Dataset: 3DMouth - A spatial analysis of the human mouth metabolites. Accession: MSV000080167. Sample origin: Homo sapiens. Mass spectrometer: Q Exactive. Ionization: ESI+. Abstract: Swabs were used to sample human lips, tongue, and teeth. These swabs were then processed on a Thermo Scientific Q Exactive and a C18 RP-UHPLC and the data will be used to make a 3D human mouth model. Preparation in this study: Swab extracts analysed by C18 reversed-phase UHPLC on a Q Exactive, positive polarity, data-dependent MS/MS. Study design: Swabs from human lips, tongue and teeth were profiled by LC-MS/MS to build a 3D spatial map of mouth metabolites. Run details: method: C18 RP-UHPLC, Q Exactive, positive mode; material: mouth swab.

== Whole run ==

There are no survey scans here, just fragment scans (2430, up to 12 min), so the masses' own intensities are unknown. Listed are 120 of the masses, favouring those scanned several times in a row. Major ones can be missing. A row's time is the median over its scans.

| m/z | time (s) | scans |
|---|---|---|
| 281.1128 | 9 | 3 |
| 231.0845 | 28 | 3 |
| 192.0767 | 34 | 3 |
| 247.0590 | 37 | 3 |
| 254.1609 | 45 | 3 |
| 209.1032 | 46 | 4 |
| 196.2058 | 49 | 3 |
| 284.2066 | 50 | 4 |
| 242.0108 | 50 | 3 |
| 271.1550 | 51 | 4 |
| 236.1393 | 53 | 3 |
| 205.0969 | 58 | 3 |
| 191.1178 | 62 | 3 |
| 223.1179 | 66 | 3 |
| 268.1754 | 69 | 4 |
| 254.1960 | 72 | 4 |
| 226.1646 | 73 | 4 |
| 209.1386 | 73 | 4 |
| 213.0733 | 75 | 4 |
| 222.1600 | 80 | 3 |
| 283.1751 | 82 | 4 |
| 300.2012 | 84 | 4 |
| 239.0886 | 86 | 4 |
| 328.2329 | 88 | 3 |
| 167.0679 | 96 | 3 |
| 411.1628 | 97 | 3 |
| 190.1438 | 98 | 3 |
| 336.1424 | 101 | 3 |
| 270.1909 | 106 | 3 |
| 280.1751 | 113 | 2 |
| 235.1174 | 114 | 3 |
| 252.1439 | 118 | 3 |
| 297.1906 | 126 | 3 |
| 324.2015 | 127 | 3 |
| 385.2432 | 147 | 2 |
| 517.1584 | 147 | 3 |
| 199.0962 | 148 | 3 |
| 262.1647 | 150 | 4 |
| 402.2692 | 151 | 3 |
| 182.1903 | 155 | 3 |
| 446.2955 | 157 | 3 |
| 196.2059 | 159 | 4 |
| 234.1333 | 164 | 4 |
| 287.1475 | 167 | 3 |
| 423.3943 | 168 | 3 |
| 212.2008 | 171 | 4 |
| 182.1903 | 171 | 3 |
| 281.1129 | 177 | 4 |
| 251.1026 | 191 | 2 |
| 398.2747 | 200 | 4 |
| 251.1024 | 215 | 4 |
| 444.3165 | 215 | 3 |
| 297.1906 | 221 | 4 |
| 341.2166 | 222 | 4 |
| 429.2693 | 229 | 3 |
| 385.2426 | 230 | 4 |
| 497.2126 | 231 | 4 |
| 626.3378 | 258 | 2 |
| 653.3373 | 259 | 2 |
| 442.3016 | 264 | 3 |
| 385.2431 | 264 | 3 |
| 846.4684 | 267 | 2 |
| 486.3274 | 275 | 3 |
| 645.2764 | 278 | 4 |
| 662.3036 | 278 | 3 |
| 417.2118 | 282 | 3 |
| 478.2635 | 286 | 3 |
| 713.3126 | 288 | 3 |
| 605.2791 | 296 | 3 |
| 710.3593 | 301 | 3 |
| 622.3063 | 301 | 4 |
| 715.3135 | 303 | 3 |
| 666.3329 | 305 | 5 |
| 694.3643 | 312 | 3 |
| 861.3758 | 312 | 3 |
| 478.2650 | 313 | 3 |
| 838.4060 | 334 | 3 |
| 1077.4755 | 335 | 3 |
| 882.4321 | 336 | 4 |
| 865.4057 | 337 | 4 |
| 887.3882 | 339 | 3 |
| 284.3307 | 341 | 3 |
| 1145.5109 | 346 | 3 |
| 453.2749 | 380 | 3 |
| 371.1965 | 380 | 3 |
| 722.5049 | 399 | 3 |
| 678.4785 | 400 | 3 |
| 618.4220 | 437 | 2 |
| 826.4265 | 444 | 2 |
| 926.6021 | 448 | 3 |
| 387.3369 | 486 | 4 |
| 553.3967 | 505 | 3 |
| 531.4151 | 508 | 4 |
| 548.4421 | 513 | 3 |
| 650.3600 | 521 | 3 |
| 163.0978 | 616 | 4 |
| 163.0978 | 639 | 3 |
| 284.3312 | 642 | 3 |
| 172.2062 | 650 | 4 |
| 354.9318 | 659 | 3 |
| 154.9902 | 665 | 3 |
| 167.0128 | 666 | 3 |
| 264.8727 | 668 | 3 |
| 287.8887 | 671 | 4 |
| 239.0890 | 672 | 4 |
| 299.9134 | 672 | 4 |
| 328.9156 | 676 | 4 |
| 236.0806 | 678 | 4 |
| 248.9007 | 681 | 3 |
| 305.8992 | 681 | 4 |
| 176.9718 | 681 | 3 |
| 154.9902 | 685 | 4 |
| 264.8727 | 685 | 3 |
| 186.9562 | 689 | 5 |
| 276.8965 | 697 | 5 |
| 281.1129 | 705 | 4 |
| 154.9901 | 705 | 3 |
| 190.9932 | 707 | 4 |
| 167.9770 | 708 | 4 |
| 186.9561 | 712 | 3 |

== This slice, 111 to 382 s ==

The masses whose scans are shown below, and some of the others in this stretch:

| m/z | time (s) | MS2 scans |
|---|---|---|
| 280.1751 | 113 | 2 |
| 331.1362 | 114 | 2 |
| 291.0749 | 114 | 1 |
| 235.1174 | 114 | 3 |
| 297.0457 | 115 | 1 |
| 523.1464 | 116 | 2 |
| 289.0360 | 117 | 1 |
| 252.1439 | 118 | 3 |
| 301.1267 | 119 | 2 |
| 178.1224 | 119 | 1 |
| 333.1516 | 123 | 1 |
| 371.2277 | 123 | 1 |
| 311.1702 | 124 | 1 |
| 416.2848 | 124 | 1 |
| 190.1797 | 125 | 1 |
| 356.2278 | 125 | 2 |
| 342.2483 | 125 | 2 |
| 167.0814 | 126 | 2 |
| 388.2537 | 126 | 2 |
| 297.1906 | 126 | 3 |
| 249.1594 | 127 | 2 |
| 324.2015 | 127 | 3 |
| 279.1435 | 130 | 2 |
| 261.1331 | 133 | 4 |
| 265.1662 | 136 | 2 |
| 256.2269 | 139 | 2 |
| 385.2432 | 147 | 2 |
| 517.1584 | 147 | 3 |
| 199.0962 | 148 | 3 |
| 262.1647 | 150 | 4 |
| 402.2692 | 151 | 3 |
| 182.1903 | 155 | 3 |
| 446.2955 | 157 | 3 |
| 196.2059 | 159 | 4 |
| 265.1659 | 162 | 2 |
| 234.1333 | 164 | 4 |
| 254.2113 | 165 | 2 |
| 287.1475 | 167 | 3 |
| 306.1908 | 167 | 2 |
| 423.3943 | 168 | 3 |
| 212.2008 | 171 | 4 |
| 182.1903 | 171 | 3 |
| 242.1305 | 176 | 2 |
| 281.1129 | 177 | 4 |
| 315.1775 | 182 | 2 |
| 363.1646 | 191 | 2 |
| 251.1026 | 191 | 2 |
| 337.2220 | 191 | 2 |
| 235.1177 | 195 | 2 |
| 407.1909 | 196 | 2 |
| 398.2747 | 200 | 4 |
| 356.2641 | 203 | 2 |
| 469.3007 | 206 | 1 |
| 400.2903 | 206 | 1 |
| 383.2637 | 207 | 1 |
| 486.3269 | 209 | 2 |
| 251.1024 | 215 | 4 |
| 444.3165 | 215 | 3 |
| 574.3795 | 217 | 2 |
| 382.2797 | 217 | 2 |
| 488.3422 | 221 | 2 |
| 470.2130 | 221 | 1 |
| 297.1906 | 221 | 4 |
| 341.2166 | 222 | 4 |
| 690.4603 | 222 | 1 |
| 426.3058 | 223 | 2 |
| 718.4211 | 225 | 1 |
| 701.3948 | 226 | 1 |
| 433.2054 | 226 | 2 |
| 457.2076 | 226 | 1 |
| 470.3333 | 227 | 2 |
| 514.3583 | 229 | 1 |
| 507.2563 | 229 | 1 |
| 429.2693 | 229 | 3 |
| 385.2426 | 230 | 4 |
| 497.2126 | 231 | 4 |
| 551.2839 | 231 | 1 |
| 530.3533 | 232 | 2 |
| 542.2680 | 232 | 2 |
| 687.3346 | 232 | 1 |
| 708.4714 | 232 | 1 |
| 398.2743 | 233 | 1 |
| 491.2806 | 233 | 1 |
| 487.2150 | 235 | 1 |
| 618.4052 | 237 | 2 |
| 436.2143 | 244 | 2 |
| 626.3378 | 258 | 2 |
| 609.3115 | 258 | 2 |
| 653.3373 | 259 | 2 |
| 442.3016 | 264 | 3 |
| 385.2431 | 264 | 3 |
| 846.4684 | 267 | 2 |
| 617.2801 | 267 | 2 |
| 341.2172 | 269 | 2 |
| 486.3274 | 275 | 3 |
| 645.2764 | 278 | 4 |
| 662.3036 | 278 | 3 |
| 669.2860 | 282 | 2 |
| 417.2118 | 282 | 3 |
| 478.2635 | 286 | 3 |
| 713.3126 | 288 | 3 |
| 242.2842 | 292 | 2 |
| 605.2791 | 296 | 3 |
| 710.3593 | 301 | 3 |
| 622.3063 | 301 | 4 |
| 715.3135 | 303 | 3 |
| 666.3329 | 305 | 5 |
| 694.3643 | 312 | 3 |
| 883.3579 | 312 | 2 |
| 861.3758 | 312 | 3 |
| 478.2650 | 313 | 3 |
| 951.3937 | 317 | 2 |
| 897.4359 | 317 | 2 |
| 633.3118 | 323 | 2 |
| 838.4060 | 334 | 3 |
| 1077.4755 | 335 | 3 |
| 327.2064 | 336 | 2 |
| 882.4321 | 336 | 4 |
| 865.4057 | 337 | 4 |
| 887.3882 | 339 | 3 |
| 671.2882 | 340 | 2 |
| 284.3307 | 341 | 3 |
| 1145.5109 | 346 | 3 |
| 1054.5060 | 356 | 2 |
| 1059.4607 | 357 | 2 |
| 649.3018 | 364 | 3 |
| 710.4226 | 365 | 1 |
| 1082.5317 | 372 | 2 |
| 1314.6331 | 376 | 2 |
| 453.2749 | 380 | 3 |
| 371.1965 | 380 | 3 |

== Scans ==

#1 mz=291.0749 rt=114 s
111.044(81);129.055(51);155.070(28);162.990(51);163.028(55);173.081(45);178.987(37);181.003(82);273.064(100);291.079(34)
Mass differences fit H2O to 273.064. Candidate ion formulas, none certain: C9H15N4O5S+, score 0.26. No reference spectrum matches.

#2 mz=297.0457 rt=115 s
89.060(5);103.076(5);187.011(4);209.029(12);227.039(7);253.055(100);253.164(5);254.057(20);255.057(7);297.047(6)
Mass differences fit CO2 to 253.055. Candidate ion formulas, none certain: C12H14N2O3PS+, score 0.14. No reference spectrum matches.

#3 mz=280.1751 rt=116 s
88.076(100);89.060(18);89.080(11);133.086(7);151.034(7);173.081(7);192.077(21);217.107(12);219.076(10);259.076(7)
Ion formula probably C12H26NO6+. A better scan would help confirm this. Confidence 0.74.
Peaks:
217.107 C10H17O5+
89.060 C4H9O2+

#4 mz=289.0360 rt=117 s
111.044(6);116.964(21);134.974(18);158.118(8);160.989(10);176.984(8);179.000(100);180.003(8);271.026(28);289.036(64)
Likely metal adduct ion. Confidence 0.61.

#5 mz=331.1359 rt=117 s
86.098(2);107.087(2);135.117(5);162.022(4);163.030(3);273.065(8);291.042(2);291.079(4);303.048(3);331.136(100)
Small ions: 107.087 C8H11+, 86.098 C5H12N+. Possible markers: 86.098 (leucine or isoleucine immonium). Formula: undetermined. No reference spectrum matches.

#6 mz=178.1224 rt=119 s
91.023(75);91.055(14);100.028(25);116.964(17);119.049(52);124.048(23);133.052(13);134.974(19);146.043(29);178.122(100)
Composition C11H16NO+; not identified further. A better scan would help confirm this. Much of the strong signal is not assigned to this ion.

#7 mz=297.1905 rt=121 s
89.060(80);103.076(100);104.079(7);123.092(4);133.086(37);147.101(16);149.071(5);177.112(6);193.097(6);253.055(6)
Tentatively hexaethylene glycol monomethyl ether, COCCOCCOCCOCCOCCOCCO or a related isomer (C13H28O7, [M+H]+). Confidence 0.52.
Peaks:
177.112 C8H17O4+
147.101 C7H15O3+
103.076 C5H11O2+
89.060 C4H9O2+
Chance of each structure for C13H28O7 [M+H]+:
hexaethylene glycol monomethyl ether, COCCOCCOCCOCCOCCOCCO, p=0.45
none of these, p=0.55

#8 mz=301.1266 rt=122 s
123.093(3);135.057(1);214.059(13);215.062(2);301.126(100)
C13H18N4NaO3+; most likely C13H18N4O3 as [M+Na]+. No structure assigned. This ion alone may not settle the call. Confidence 0.79.
Peaks:
301.126 precursor
214.059 C9H9N3NaO2+
135.057 C7H7N2O+
123.093 C7H11N2+

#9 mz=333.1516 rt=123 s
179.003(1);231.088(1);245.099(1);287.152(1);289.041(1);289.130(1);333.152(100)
Ion formula probably C13H26NaO8+. A better scan would help confirm this.

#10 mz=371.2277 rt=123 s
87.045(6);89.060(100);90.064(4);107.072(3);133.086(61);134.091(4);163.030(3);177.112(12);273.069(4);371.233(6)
Octaethylene glycol, OCCOCCOCCOCCOCCOCCOCCOCCO; C16H34O9, [M+H]+. No standard was run. Confidence 0.92.
Peaks:
177.112 C8H17O4+ (*CCOCCOCCOCCO)
89.060 C4H9O2+ (*CCOCCO)
87.045 C4H7O2+
Chance of each structure for C16H34O9 [M+H]+:
Octaethylene glycol, OCCOCCOCCOCCOCCOCCOCCOCCO, p=0.92
none of these, p=0.08

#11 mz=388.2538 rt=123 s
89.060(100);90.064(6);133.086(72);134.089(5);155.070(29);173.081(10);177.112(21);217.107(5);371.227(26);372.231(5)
Comes out with scan 10, and together they fit one molecule, C16H34O9, as [M+H]+ there and [M+NH4]+ here. Tentatively Octaethylene glycol, OCCOCCOCCOCCOCCOCCOCCOCCO (C16H34O9, [M+NH4]+). Confidence 0.54. Class: Organooxygen compounds.
Peaks:
371.227 C16H35O9+
177.112 C8H17O4+
89.060 C4H9O2+
Chance of each structure for C16H34O9 [M+NH4]+:
Octaethylene glycol, OCCOCCOCCOCCOCCOCCOCCOCCO, p=0.54
none of these, p=0.46

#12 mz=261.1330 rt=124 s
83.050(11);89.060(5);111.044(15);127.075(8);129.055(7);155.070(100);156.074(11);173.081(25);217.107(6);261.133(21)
Reads as magnesium adduct ion (MgC12H19N3O2+). Confidence 0.65.

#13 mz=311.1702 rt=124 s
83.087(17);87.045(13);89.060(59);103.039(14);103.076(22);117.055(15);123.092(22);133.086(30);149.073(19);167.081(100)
Ion formula probably C13H27O8+. Confidence 0.69.
Peaks:
117.055 C5H9O3+
103.076 C5H11O2+
103.039 C4H7O3+
89.060 C4H9O2+
87.045 C4H7O2+
83.087 C6H11+

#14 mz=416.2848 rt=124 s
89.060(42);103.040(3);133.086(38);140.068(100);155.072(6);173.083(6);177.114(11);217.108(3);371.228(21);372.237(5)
C18H42NO9+; most likely C18H38O9 as [M+NH4]+. No structure assigned. Confidence 0.78. Class: Organooxygen compounds. A better scan would help confirm this.
Peaks:
371.228 C16H35O9+
177.114 C8H17O4+
89.060 C4H9O2+
Chance of each structure for C18H38O9 [M+NH4]+:
3,6,9,12,15,18,21,24-octaoxahexacosan-1-ol, CCOCCOCCOCCOCCOCCOCCOCCOCCO, p=0.30
none of these, p=0.70

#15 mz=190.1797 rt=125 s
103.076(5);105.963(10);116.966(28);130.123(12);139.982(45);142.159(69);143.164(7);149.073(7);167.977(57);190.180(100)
C10H24NO2+; most likely C10H23NO2 as [M+H]+. No structure assigned.

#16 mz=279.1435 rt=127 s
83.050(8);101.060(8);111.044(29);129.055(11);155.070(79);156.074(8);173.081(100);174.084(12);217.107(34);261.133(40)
Tentatively O=C(CCCCC(=O)OCCOCCO)OCCO or a related isomer (C12H22O7, [M+H]+). Confidence 0.52. Class: Fatty Acyls.
Peaks:
261.133 C12H21O6+
217.107 C10H17O5+
129.055 C6H9O3+
111.044 C6H7O2+
101.060 C5H9O2+
83.050 C5H7O+
Chance of each structure for C12H22O7 [M+H]+:
O=C(CCCCC(=O)OCCOCCO)OCCO, p=0.27
6-[2-[2-(2-hydroxyethoxy)ethoxy]ethoxy]-6-oxohexanoic acid, O=C(O)CCCCC(=O)OCCOCCOCCO, p=0.03
none of these, p=0.70

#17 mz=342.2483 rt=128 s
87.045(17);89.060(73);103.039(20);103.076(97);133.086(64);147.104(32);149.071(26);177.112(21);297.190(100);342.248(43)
C15H36NO7+; most likely C15H32O7 as [M+NH4]+. No structure assigned. A better scan would help confirm this. Confidence 0.72.
Peaks:
342.248 precursor
297.190 C13H29O7+
177.112 C8H17O4+
147.104 C7H15O3+
103.076 C5H11O2+
103.039 C4H7O3+
89.060 C4H9O2+
87.045 C4H7O2+

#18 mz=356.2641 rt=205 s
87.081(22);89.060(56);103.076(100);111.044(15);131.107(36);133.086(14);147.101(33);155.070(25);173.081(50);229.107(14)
C16H38NO7+; most likely C16H34O7 as [M+NH4]+. No structure assigned. Confidence 0.99.
Peaks:
147.101 C7H15O3+
131.107 C7H15O2+
111.044 C6H7O2+
103.076 C5H11O2+
89.060 C4H9O2+
87.081 C5H11O+

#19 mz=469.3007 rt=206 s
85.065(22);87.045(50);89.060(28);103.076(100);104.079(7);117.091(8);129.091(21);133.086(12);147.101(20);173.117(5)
Composition C22H45O10+; not identified further. Confidence 0.99.
Peaks:
173.117 C9H17O3+
147.101 C7H15O3+
129.091 C7H13O2+
117.091 C6H13O2+
103.076 C5H11O2+
89.060 C4H9O2+
87.045 C4H7O2+
85.065 C5H9O+

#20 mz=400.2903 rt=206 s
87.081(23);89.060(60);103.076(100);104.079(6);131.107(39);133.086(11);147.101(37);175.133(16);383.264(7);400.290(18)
C18H42NO8+; most likely C18H38O8 as [M+NH4]+. No structure assigned. Confidence 1.00.
Peaks:
400.290 precursor
383.264 C18H39O8+
175.133 C9H19O3+
147.101 C7H15O3+
131.107 C7H15O2+
103.076 C5H11O2+
89.060 C4H9O2+
87.081 C5H11O+

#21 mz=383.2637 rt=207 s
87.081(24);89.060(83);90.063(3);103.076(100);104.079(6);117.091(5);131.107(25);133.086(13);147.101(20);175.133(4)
Elutes with scan 20, and the two masses fit one molecule, C18H38O8, as [M+NH4]+ there and [M+H]+ here. Tentatively CCCOCCOCCOCCOCCOCCOCCOCCOC (C18H38O8, [M+H]+). Confidence 0.52.
Peaks:
175.133 C9H19O3+
147.101 C7H15O3+
131.107 C7H15O2+
117.091 C6H13O2+
103.076 C5H11O2+
89.060 C4H9O2+
87.081 C5H11O+
Chance of each structure for C18H38O8 [M+H]+:
CCCOCCOCCOCCOCCOCCOCCOCCOC, p=0.52
COCCOCCOCCOCCOCCOCCOCCOC(C)C, p=0.13
none of these, p=0.35

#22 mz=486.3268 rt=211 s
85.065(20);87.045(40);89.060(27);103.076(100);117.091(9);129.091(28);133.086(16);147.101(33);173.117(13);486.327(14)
Tentatively C=CCOCCOCCOCCOCCOCCOCCOCCOCCOCCOC (C22H44O10, [M+NH4]+). Confidence 0.61.
Peaks:
486.327 precursor
173.117 C9H17O3+
147.101 C7H15O3+
129.091 C7H13O2+
117.091 C6H13O2+
103.076 C5H11O2+
89.060 C4H9O2+
87.045 C4H7O2+
85.065 C5H9O+
Chance of each structure for C22H44O10 [M+NH4]+:
C=CCOCCOCCOCCOCCOCCOCCOCCOCCOCCOC, p=0.61
none of these, p=0.39

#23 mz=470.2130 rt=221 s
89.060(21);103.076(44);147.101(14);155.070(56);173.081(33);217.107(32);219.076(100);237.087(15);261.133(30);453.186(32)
Mass differences fit NH3 to 453.186. Small ions: 89.060 C4H9O2+. Possible markers: 89.060 (polyethylene glycol unit). Candidate ion formulas, none certain: C24H33NNaO7+, score 0.23; C22H36N3O4S2+, score 0.13; C25H32N3O4S+, score 0.10. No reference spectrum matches.

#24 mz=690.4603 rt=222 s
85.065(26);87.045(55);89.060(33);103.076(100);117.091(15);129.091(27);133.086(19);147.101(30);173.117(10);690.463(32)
Ion formula probably C32H68NO14+. Confidence 0.52.
Peaks:
690.463 precursor
173.117 C9H17O3+
147.101 C7H15O3+
129.091 C7H13O2+
117.091 C6H13O2+
103.076 C5H11O2+
89.060 C4H9O2+
87.045 C4H7O2+
85.065 C5H9O+

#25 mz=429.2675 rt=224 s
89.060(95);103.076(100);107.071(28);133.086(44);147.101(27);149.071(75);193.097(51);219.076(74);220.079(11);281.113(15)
C19H41O10+; most likely C19H40O10 as [M+H]+. No structure assigned. Confidence 0.76.
Peaks:
147.101 C7H15O3+
107.071 C4H11O3+
103.076 C5H11O2+
89.060 C4H9O2+
Chance of each structure for C19H40O10 [M+H]+:
nonaethylene glycol monomethyl ether, COCCOCCOCCOCCOCCOCCOCCOCCOCCO, p=0.27
none of these, p=0.73

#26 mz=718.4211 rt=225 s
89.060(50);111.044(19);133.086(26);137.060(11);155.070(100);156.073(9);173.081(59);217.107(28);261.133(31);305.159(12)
C32H64NO16+; most likely C32H60O16 as [M+NH4]+. No structure assigned. Confidence 0.85.
Peaks:
305.159 C14H25O7+
261.133 C12H21O6+
217.107 C10H17O5+
137.060 C8H9O2+
111.044 C6H7O2+
89.060 C4H9O2+

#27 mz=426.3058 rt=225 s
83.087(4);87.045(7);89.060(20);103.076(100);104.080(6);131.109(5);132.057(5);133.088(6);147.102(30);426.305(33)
C20H44NO8+; most likely C20H40O8 as [M+NH4]+. No structure assigned. Confidence 0.85.
Peaks:
426.305 precursor
147.102 C7H15O3+
131.109 C7H15O2+
103.076 C5H11O2+
89.060 C4H9O2+
87.045 C4H7O2+

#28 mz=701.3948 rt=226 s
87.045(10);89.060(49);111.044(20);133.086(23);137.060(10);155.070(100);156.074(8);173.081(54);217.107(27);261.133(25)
Elutes with scan 26, and together they fit one molecule, C32H60O16, as [M+NH4]+ there and [M+H]+ here. That would make the ion C32H61O16+.
Peaks:
261.133 C12H21O6+
217.107 C10H17O5+
137.060 C8H9O2+
111.044 C6H7O2+
89.060 C4H9O2+
87.045 C4H7O2+

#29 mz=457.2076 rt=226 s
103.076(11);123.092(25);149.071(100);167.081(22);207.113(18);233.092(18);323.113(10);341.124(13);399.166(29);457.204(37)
Ion formula probably C20H34NaO10+. This ion alone may not settle the call. Much of the strong signal is not assigned to this ion.

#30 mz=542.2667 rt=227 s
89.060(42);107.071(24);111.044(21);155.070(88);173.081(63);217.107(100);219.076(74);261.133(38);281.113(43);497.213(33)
Mass differences fit C2H7N to 497.213. Small ions: 89.060 C4H9O2+. Possible markers: 89.060 (polyethylene glycol unit). Formula: undetermined. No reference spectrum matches.

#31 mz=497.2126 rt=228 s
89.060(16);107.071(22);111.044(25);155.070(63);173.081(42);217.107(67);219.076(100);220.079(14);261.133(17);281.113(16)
Reads as magnesium adduct ion (MgC17H37N4O9S+). Confidence 0.82.

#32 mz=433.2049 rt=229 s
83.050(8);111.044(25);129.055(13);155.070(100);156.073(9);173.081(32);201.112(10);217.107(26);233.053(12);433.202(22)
Tentatively 1,4,7,14,17,20-hexaoxacyclohexacosane-8,13,21,26-tetrone, O=C1CCCCC(=O)OCCOCCOC(=O)CCCCC(=O)OCCOCCO1 (C20H32O10, [M+H]+). Confidence 0.65. Class: Carboxylic acids and derivatives.
Peaks:
217.107 C10H17O5+
201.112 C10H17O4+
129.055 C6H9O3+
111.044 C6H7O2+
83.050 C5H7O+
Chance of each structure for C20H32O10 [M+H]+:
1,4,7,14,17,20-hexaoxacyclohexacosane-8,13,21,26-tetrone, O=C1CCCCC(=O)OCCOCCOC(=O)CCCCC(=O)OCCOCCO1, p=0.65
none of these, p=0.35

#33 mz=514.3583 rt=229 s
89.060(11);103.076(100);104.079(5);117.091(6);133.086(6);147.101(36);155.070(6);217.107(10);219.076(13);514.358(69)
Ion formula probably C24H52NO10+. This ion alone may not settle the call. Confidence 0.52.
Peaks:
514.358 precursor
217.107 C10H17O5+
147.101 C7H15O3+
117.091 C6H13O2+
103.076 C5H11O2+
89.060 C4H9O2+

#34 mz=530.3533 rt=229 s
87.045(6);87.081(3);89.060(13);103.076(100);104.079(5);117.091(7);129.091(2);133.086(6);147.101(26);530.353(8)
Tentatively C=CCOCCOCCOCCOCCOCCOCCOCCOCCOCCOCCOC (C24H48O11, [M+NH4]+). Confidence 0.55.
Peaks:
530.353 precursor
147.101 C7H15O3+
117.091 C6H13O2+
103.076 C5H11O2+
89.060 C4H9O2+
87.045 C4H7O2+
Chance of each structure for C24H48O11 [M+NH4]+:
C=CCOCCOCCOCCOCCOCCOCCOCCOCCOCCOCCOC, p=0.55
C=COCCCOCCOCCOCCOCCOCCOCCOCCOCCOCCOC, p=0.03
none of these, p=0.42

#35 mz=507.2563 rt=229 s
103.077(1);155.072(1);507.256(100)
C22H44KO10+; most likely C22H44O10 as [M+K]+. No structure assigned. This ion alone may not settle the call. Confidence 0.78.
Peaks:
507.256 precursor
103.077 C5H11O2+

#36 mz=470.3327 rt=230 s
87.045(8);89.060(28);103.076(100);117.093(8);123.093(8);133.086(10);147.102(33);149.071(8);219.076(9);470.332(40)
Small ions: 123.093 C7H11N2+, 89.060 C4H9O2+, 87.045 C4H7O2+. Possible markers: 89.060 (polyethylene glycol unit). Formula: undetermined. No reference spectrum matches.

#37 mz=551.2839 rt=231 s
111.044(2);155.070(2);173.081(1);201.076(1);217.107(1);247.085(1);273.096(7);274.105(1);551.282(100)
Appears at about the same time as scan 34, and the two masses fit one molecule, C24H48O11, as [M+NH4]+ there and [M+K]+ here. So this ion is probably C24H48KO11+.
Peaks:
551.282 precursor
273.096 C12H17O7+
217.107 C10H17O5+
201.076 C9H13O5+
111.044 C6H7O2+

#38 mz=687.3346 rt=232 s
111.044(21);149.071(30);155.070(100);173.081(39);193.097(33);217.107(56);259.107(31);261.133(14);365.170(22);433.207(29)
Ion formula probably C32H51N2O14+. Confidence 0.85.
Peaks:
365.170 C18H25N2O6+
261.133 C12H21O6+
259.107 C14H15N2O3+
217.107 C10H17O5+
193.097 C10H13N2O2+
149.071 C8H9N2O+
111.044 C6H7O2+

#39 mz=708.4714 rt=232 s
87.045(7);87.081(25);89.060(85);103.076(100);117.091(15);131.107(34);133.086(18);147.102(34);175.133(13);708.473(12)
C32H70NO15+; most likely C32H66O15 as [M+NH4]+. No structure assigned. Confidence 0.73.
Peaks:
708.473 precursor
175.133 C9H19O3+
147.102 C7H15O3+
131.107 C7H15O2+
117.091 C6H13O2+
103.076 C5H11O2+
89.060 C4H9O2+
87.081 C5H11O+
87.045 C4H7O2+

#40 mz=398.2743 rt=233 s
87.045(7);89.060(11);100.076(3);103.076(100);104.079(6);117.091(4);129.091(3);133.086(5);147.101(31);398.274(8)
Tentatively C=CCOCCOCCOCCOCCOCCOCCOCCOC (C18H36O8, [M+NH4]+). Confidence 0.67.
Peaks:
398.274 precursor
147.101 C7H15O3+
103.076 C5H11O2+
89.060 C4H9O2+
87.045 C4H7O2+
Chance of each structure for C18H36O8 [M+NH4]+:
C=CCOCCOCCOCCOCCOCCOCCOCCOC, p=0.67
none of these, p=0.33

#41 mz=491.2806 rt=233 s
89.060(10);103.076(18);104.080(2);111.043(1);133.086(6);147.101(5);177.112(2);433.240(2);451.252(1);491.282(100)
Appears at about the same time as scan 35, and the two masses fit one molecule, C22H44O10, as [M+K]+ there and [M+Na]+ here. The ion is then C22H44NaO10+.
Peaks:
491.282 precursor
177.112 C8H17O4+
147.101 C7H15O3+
103.076 C5H11O2+
89.060 C4H9O2+

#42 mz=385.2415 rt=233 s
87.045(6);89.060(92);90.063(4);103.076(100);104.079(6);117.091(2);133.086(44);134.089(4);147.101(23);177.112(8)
Tentatively COCCOCCOCCOCCOCCOCCOCCOCCO (C17H36O9, [M+H]+). Confidence 0.53.
Peaks:
177.112 C8H17O4+
147.101 C7H15O3+
103.076 C5H11O2+
89.060 C4H9O2+
87.045 C4H7O2+
Chance of each structure for C17H36O9 [M+H]+:
COCCOCCOCCOCCOCCOCCOCCOCCO, p=0.53
none of these, p=0.47

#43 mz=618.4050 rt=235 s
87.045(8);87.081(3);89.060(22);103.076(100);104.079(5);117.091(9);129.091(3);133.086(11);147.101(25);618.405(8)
Tentatively C=CCOCCOCCOCCOCCOCCOCCOCCOCCOCCOCCOCCOCCOC (C28H56O13, [M+NH4]+). Confidence 0.57.
Peaks:
618.405 precursor
147.101 C7H15O3+
117.091 C6H13O2+
103.076 C5H11O2+
89.060 C4H9O2+
87.045 C4H7O2+
Chance of each structure for C28H56O13 [M+NH4]+:
C=CCOCCOCCOCCOCCOCCOCCOCCOCCOCCOCCOCCOCCOC, p=0.57
COCCOCCOCCOCCOCCOCCOCCOCCOCCOCCOCCOC1CCCCO1, p=0.05
C=COCCCOCCOCCOCCOCCOCCOCCOCCOCCOCCOCCOCCOC, p=0.03
none of these, p=0.35

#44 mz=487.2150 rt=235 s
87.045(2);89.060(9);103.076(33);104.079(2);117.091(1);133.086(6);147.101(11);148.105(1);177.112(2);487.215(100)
C21H36NaO11+; most likely C21H36O11 as [M+Na]+. No structure assigned. This ion alone may not settle the call. Confidence 0.89.
Peaks:
487.215 precursor
177.112 C8H17O4+
147.101 C7H15O3+
117.091 C6H13O2+
103.076 C5H11O2+
89.060 C4H9O2+
87.045 C4H7O2+

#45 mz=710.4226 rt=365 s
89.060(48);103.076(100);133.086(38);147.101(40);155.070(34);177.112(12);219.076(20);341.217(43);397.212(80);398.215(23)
Small ions: 89.060 C4H9O2+. Possible markers: 89.060 (polyethylene glycol unit). Candidate ion formulas, none certain: C34H65NO12P+, score 0.23; C41H60NO9+, score 0.08. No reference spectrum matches.

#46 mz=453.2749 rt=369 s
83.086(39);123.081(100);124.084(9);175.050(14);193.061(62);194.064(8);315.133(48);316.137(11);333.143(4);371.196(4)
Ion formula probably C27H37N2O4+. Confidence 0.52.
Peaks:
371.196 C21H27N2O4+
315.133 C17H19N2O4+
193.061 C9H9N2O3+
175.050 C9H7N2O2+
123.081 C8H11O+
83.086 C6H11+

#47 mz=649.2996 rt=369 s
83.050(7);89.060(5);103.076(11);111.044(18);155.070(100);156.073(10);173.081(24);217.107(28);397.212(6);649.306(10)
Ion formula probably C30H49O15+. This ion alone may not settle the call. Confidence 0.79.
Peaks:
649.306 precursor
397.212 C17H33O10+
217.107 C10H17O5+
111.044 C6H7O2+
103.076 C5H11O2+
89.060 C4H9O2+
83.050 C5H7O+

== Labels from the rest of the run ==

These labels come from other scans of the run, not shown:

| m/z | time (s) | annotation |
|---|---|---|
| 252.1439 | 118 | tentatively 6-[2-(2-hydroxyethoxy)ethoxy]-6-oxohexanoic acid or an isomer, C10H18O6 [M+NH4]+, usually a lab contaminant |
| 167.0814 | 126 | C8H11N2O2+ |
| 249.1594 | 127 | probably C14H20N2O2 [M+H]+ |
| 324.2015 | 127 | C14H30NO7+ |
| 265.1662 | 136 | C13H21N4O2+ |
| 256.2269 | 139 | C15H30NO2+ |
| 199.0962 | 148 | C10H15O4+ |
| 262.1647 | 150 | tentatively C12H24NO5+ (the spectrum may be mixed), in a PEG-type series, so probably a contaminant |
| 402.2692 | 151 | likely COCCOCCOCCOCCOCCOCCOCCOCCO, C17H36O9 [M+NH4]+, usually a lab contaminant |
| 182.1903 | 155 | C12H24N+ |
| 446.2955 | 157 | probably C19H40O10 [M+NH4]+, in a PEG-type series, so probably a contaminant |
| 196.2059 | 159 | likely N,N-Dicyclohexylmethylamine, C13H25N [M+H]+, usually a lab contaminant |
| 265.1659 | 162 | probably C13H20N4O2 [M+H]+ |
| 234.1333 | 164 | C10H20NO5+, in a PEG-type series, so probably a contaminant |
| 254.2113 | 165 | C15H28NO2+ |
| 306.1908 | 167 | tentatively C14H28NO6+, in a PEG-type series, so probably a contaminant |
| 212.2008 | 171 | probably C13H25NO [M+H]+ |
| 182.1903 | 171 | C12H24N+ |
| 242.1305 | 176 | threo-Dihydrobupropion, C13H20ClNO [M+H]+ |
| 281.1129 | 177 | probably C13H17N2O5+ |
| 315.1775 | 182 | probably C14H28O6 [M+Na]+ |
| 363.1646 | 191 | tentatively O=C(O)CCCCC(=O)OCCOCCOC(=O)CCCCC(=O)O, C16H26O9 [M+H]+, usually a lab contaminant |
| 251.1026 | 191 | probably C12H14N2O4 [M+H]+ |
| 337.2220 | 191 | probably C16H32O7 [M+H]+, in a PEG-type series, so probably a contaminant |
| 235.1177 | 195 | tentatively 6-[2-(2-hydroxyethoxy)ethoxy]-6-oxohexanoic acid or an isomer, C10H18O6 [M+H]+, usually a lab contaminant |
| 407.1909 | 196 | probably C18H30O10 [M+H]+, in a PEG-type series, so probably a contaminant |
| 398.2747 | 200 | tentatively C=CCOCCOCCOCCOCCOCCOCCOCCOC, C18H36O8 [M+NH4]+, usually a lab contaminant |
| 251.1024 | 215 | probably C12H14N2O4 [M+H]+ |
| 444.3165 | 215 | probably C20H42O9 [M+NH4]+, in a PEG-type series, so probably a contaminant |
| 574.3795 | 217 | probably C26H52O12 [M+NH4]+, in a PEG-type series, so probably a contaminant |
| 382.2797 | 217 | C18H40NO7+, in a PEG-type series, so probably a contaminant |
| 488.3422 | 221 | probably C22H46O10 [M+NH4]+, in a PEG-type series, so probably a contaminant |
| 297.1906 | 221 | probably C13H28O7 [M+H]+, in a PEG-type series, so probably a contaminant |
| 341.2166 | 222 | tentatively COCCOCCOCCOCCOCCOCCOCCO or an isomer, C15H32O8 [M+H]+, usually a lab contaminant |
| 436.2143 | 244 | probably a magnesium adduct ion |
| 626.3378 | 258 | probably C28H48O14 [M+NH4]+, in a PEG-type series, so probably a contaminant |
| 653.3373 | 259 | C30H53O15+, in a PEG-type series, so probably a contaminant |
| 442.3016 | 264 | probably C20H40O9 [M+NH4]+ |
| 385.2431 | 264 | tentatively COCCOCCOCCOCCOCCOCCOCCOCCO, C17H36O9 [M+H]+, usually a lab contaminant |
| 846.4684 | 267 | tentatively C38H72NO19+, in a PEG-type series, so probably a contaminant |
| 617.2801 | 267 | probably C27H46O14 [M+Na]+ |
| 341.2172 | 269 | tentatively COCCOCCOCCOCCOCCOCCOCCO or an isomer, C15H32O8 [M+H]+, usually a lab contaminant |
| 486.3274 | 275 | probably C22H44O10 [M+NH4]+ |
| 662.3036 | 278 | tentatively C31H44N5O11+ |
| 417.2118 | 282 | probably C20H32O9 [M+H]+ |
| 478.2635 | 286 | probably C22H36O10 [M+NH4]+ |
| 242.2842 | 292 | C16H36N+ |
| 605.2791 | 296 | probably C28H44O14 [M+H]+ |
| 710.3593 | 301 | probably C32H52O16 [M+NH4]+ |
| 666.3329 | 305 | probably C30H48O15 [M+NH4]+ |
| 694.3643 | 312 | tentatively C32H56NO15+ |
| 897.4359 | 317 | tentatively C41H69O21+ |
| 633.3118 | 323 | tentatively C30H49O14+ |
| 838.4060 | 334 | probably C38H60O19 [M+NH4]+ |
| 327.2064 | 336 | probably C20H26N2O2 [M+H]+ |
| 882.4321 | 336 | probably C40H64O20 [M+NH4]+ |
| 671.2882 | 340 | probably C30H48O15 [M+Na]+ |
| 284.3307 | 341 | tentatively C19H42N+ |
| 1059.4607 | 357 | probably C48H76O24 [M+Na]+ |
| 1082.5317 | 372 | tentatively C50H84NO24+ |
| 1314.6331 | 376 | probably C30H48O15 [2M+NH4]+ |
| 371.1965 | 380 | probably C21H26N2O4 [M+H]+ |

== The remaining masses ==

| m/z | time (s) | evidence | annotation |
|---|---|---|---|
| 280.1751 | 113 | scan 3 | tentatively C12H26NO6+ |
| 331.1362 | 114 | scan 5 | unlabelled |
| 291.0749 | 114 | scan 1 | unlabelled |
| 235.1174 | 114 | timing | probably [M+H]+ of the molecule that gives 252.1439 (C10H18O6), usually a lab contaminant |
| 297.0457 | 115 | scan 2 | unlabelled |
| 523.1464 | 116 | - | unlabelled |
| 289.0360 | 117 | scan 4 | probably a metal adduct ion |
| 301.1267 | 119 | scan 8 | probably C13H18N4O3 [M+Na]+ |
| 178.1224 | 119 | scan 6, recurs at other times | probably C11H16NO+ (the spectrum may be mixed) (perhaps background, or a peak's tail) |
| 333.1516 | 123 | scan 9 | tentatively C13H26NaO8+ |
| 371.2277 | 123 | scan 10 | Octaethylene glycol, C16H34O9 [M+H]+, usually a lab contaminant |
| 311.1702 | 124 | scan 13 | tentatively C13H27O8+ |
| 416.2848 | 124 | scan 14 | probably C18H38O9 [M+NH4]+ |
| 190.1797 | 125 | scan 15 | probably C10H23NO2 [M+H]+ |
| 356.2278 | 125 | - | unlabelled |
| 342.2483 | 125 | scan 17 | probably C15H32O7 [M+NH4]+, in a PEG-type series, so probably a contaminant |
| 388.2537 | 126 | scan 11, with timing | probably [M+NH4]+ of the molecule that gives 371.2277 (Octaethylene glycol), usually a lab contaminant |
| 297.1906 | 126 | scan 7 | tentatively hexaethylene glycol monomethyl ether or an isomer, C13H28O7 [M+H]+, usually a lab contaminant |
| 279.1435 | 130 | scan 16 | tentatively O=C(CCCCC(=O)OCCOCCO)OCCO or an isomer, C12H22O7 [M+H]+, usually a lab contaminant |
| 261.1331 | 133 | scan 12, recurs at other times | probably a magnesium adduct ion (perhaps background, or a peak's tail) |
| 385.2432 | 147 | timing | probably [M+H]+ of the molecule that gives 402.2692 (likely COCCOCCOCCOCCOCCOCCOCCOCCO), usually a lab contaminant |
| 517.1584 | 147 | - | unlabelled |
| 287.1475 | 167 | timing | probably [M+Na]+ of the molecule that gives 265.1659 (C13H20N4O2) |
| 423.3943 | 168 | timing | probably [2M+H]+ of the molecule that gives 212.2008 (C13H25NO) |
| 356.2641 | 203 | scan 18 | probably C16H34O7 [M+NH4]+, in a PEG-type series, so probably a contaminant |
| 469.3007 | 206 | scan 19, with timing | probably [M+H]+ of the molecule that gives 486.3269 (tentatively C=CCOCCOCCOCCOCCOCCOCCOCCOCCOCCOC), usually a lab contaminant |
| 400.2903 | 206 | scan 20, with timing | probably [M+NH4]+ of the molecule that gives 383.2637 (tentatively CCCOCCOCCOCCOCCOCCOCCOCCOC), usually a lab contaminant |
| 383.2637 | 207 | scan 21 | tentatively CCCOCCOCCOCCOCCOCCOCCOCCOC, C18H38O8 [M+H]+, usually a lab contaminant |
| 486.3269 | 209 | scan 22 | tentatively C=CCOCCOCCOCCOCCOCCOCCOCCOCCOCCOC, C22H44O10 [M+NH4]+, usually a lab contaminant |
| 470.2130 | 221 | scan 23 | unlabelled |
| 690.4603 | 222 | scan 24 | tentatively C32H68NO14+, in a PEG-type series, so probably a contaminant |
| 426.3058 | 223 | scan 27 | probably C20H40O8 [M+NH4]+, in a PEG-type series, so probably a contaminant |
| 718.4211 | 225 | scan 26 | probably C32H60O16 [M+NH4]+, in a PEG-type series, so probably a contaminant |
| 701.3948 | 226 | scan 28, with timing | probably [M+H]+ of the molecule that gives 718.4211 (C32H60O16), in a PEG-type series, so probably a contaminant |
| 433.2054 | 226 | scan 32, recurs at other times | tentatively 1,4,7,14,17,20-hexaoxacyclohexacosane-8,13,21,26-tetrone, C20H32O10 [M+H]+, usually a lab contaminant (perhaps background, or a peak's tail) |
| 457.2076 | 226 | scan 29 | tentatively C20H34NaO10+ (the spectrum may be mixed) |
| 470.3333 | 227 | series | probably a PEG-type polymer or detergent, one of a series with steps of C2H4O |
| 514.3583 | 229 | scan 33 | tentatively C24H52NO10+, in a PEG-type series, so probably a contaminant |
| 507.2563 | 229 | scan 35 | probably C22H44O10 [M+K]+ |
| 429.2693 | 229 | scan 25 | probably C19H40O10 [M+H]+, in a PEG-type series, so probably a contaminant |
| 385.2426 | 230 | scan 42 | tentatively COCCOCCOCCOCCOCCOCCOCCOCCO, C17H36O9 [M+H]+, usually a lab contaminant |
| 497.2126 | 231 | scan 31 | probably a magnesium adduct ion |
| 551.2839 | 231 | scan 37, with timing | probably [M+K]+ of the molecule that gives 530.3533 (tentatively C=CCOCCOCCOCCOCCOCCOCCOCCOCCOCCOCCOC), usually a lab contaminant |
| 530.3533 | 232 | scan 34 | tentatively C=CCOCCOCCOCCOCCOCCOCCOCCOCCOCCOCCOC, C24H48O11 [M+NH4]+, usually a lab contaminant |
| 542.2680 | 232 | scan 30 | unlabelled |
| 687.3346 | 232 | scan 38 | tentatively C32H51N2O14+ |
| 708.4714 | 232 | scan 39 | probably C32H66O15 [M+NH4]+, in a PEG-type series, so probably a contaminant |
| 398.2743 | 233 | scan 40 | tentatively C=CCOCCOCCOCCOCCOCCOCCOCCOC, C18H36O8 [M+NH4]+, usually a lab contaminant |
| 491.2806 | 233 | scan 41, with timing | probably [M+Na]+ of the molecule that gives 507.2563 (C22H44O10) |
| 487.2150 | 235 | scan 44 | probably C21H36O11 [M+Na]+ |
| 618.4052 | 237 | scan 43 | tentatively C=CCOCCOCCOCCOCCOCCOCCOCCOCCOCCOCCOCCOCCOC, C28H56O13 [M+NH4]+, usually a lab contaminant |
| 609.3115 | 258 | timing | probably [M+H]+ of the molecule that gives 626.3378 (C28H48O14), in a PEG-type series, so probably a contaminant |
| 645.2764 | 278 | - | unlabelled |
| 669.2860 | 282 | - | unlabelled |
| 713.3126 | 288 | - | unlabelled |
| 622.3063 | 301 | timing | probably [M+NH4]+ of the molecule that gives 605.2791 (C28H44O14) |
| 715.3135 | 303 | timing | probably [M+Na]+ of the molecule that gives 710.3593 (C32H52O16) |
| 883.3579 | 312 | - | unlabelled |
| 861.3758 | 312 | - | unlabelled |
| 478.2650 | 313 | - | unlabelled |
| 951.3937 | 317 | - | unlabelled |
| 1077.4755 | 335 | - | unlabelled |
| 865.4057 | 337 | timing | probably [M+H]+ of the molecule that gives 882.4321 (C40H64O20) |
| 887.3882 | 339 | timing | probably [M+Na]+ of the molecule that gives 882.4321 (C40H64O20) |
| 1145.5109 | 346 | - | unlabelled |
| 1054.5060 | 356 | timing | probably [M+NH4]+ of the molecule that gives 1059.4607 (C48H76O24) |
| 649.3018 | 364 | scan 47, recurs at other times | tentatively C30H49O15+ (perhaps background, or a peak's tail) |
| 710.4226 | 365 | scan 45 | unlabelled |
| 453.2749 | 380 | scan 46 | tentatively C27H37N2O4+ |

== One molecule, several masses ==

- At 118 s, 2 masses probably come from one molecule, tentatively 6-[2-(2-hydroxyethoxy)ethoxy]-6-oxohexanoic acid or an isomer (C10H18O6), usually a lab contaminant: 252.1439 [M+NH4]+ and 235.1174 [M+H]+.
- At 123 s, 2 masses probably come from one molecule, Octaethylene glycol (C16H34O9), usually a lab contaminant: 371.2277 [M+H]+ and 388.2537 [M+NH4]+.
- At 151 s, 2 masses probably come from one molecule, likely COCCOCCOCCOCCOCCOCCOCCOCCO (C17H36O9), usually a lab contaminant: 402.2692 [M+NH4]+ and 385.2432 [M+H]+.
- At 162 s, 2 masses probably come from one molecule, C13H20N4O2: 265.1659 [M+H]+ and 287.1475 [M+Na]+.
- At 171 s, 2 masses probably come from one molecule, C13H25NO: 212.2008 [M+H]+ and 423.3943 [2M+H]+.
- At 207 s, 2 masses probably come from one molecule, tentatively CCCOCCOCCOCCOCCOCCOCCOCCOC (C18H38O8), usually a lab contaminant: 383.2637 [M+H]+ and 400.2903 [M+NH4]+.
- At 209 s, 2 masses probably come from one molecule, tentatively C=CCOCCOCCOCCOCCOCCOCCOCCOCCOCCOC (C22H44O10), usually a lab contaminant: 486.3269 [M+NH4]+ and 469.3007 [M+H]+.
- At 225 s, 2 masses probably come from one molecule, C32H60O16, in a PEG-type series, so probably a contaminant: 718.4211 [M+NH4]+ and 701.3948 [M+H]+.
- At 229 s, 2 masses probably come from one molecule, C22H44O10: 507.2563 [M+K]+ and 491.2806 [M+Na]+.
- At 232 s, 2 masses probably come from one molecule, tentatively C=CCOCCOCCOCCOCCOCCOCCOCCOCCOCCOCCOC (C24H48O11), usually a lab contaminant: 530.3533 [M+NH4]+ and 551.2839 [M+K]+.
- At 258 s, 2 masses probably come from one molecule, C28H48O14, in a PEG-type series, so probably a contaminant: 626.3378 [M+NH4]+ and 609.3115 [M+H]+.
- At 296 s, 2 masses probably come from one molecule, C28H44O14: 605.2791 [M+H]+ and 622.3063 [M+NH4]+.
- At 301 s, 2 masses probably come from one molecule, C32H52O16: 710.3593 [M+NH4]+ and 715.3135 [M+Na]+.
- At 336 s, 3 masses probably come from one molecule, C40H64O20: 882.4321 [M+NH4]+, 865.4057 [M+H]+ and 887.3882 [M+Na]+.
- At 357 s, 2 masses probably come from one molecule, C48H76O24: 1059.4607 [M+Na]+ and 1054.5060 [M+NH4]+.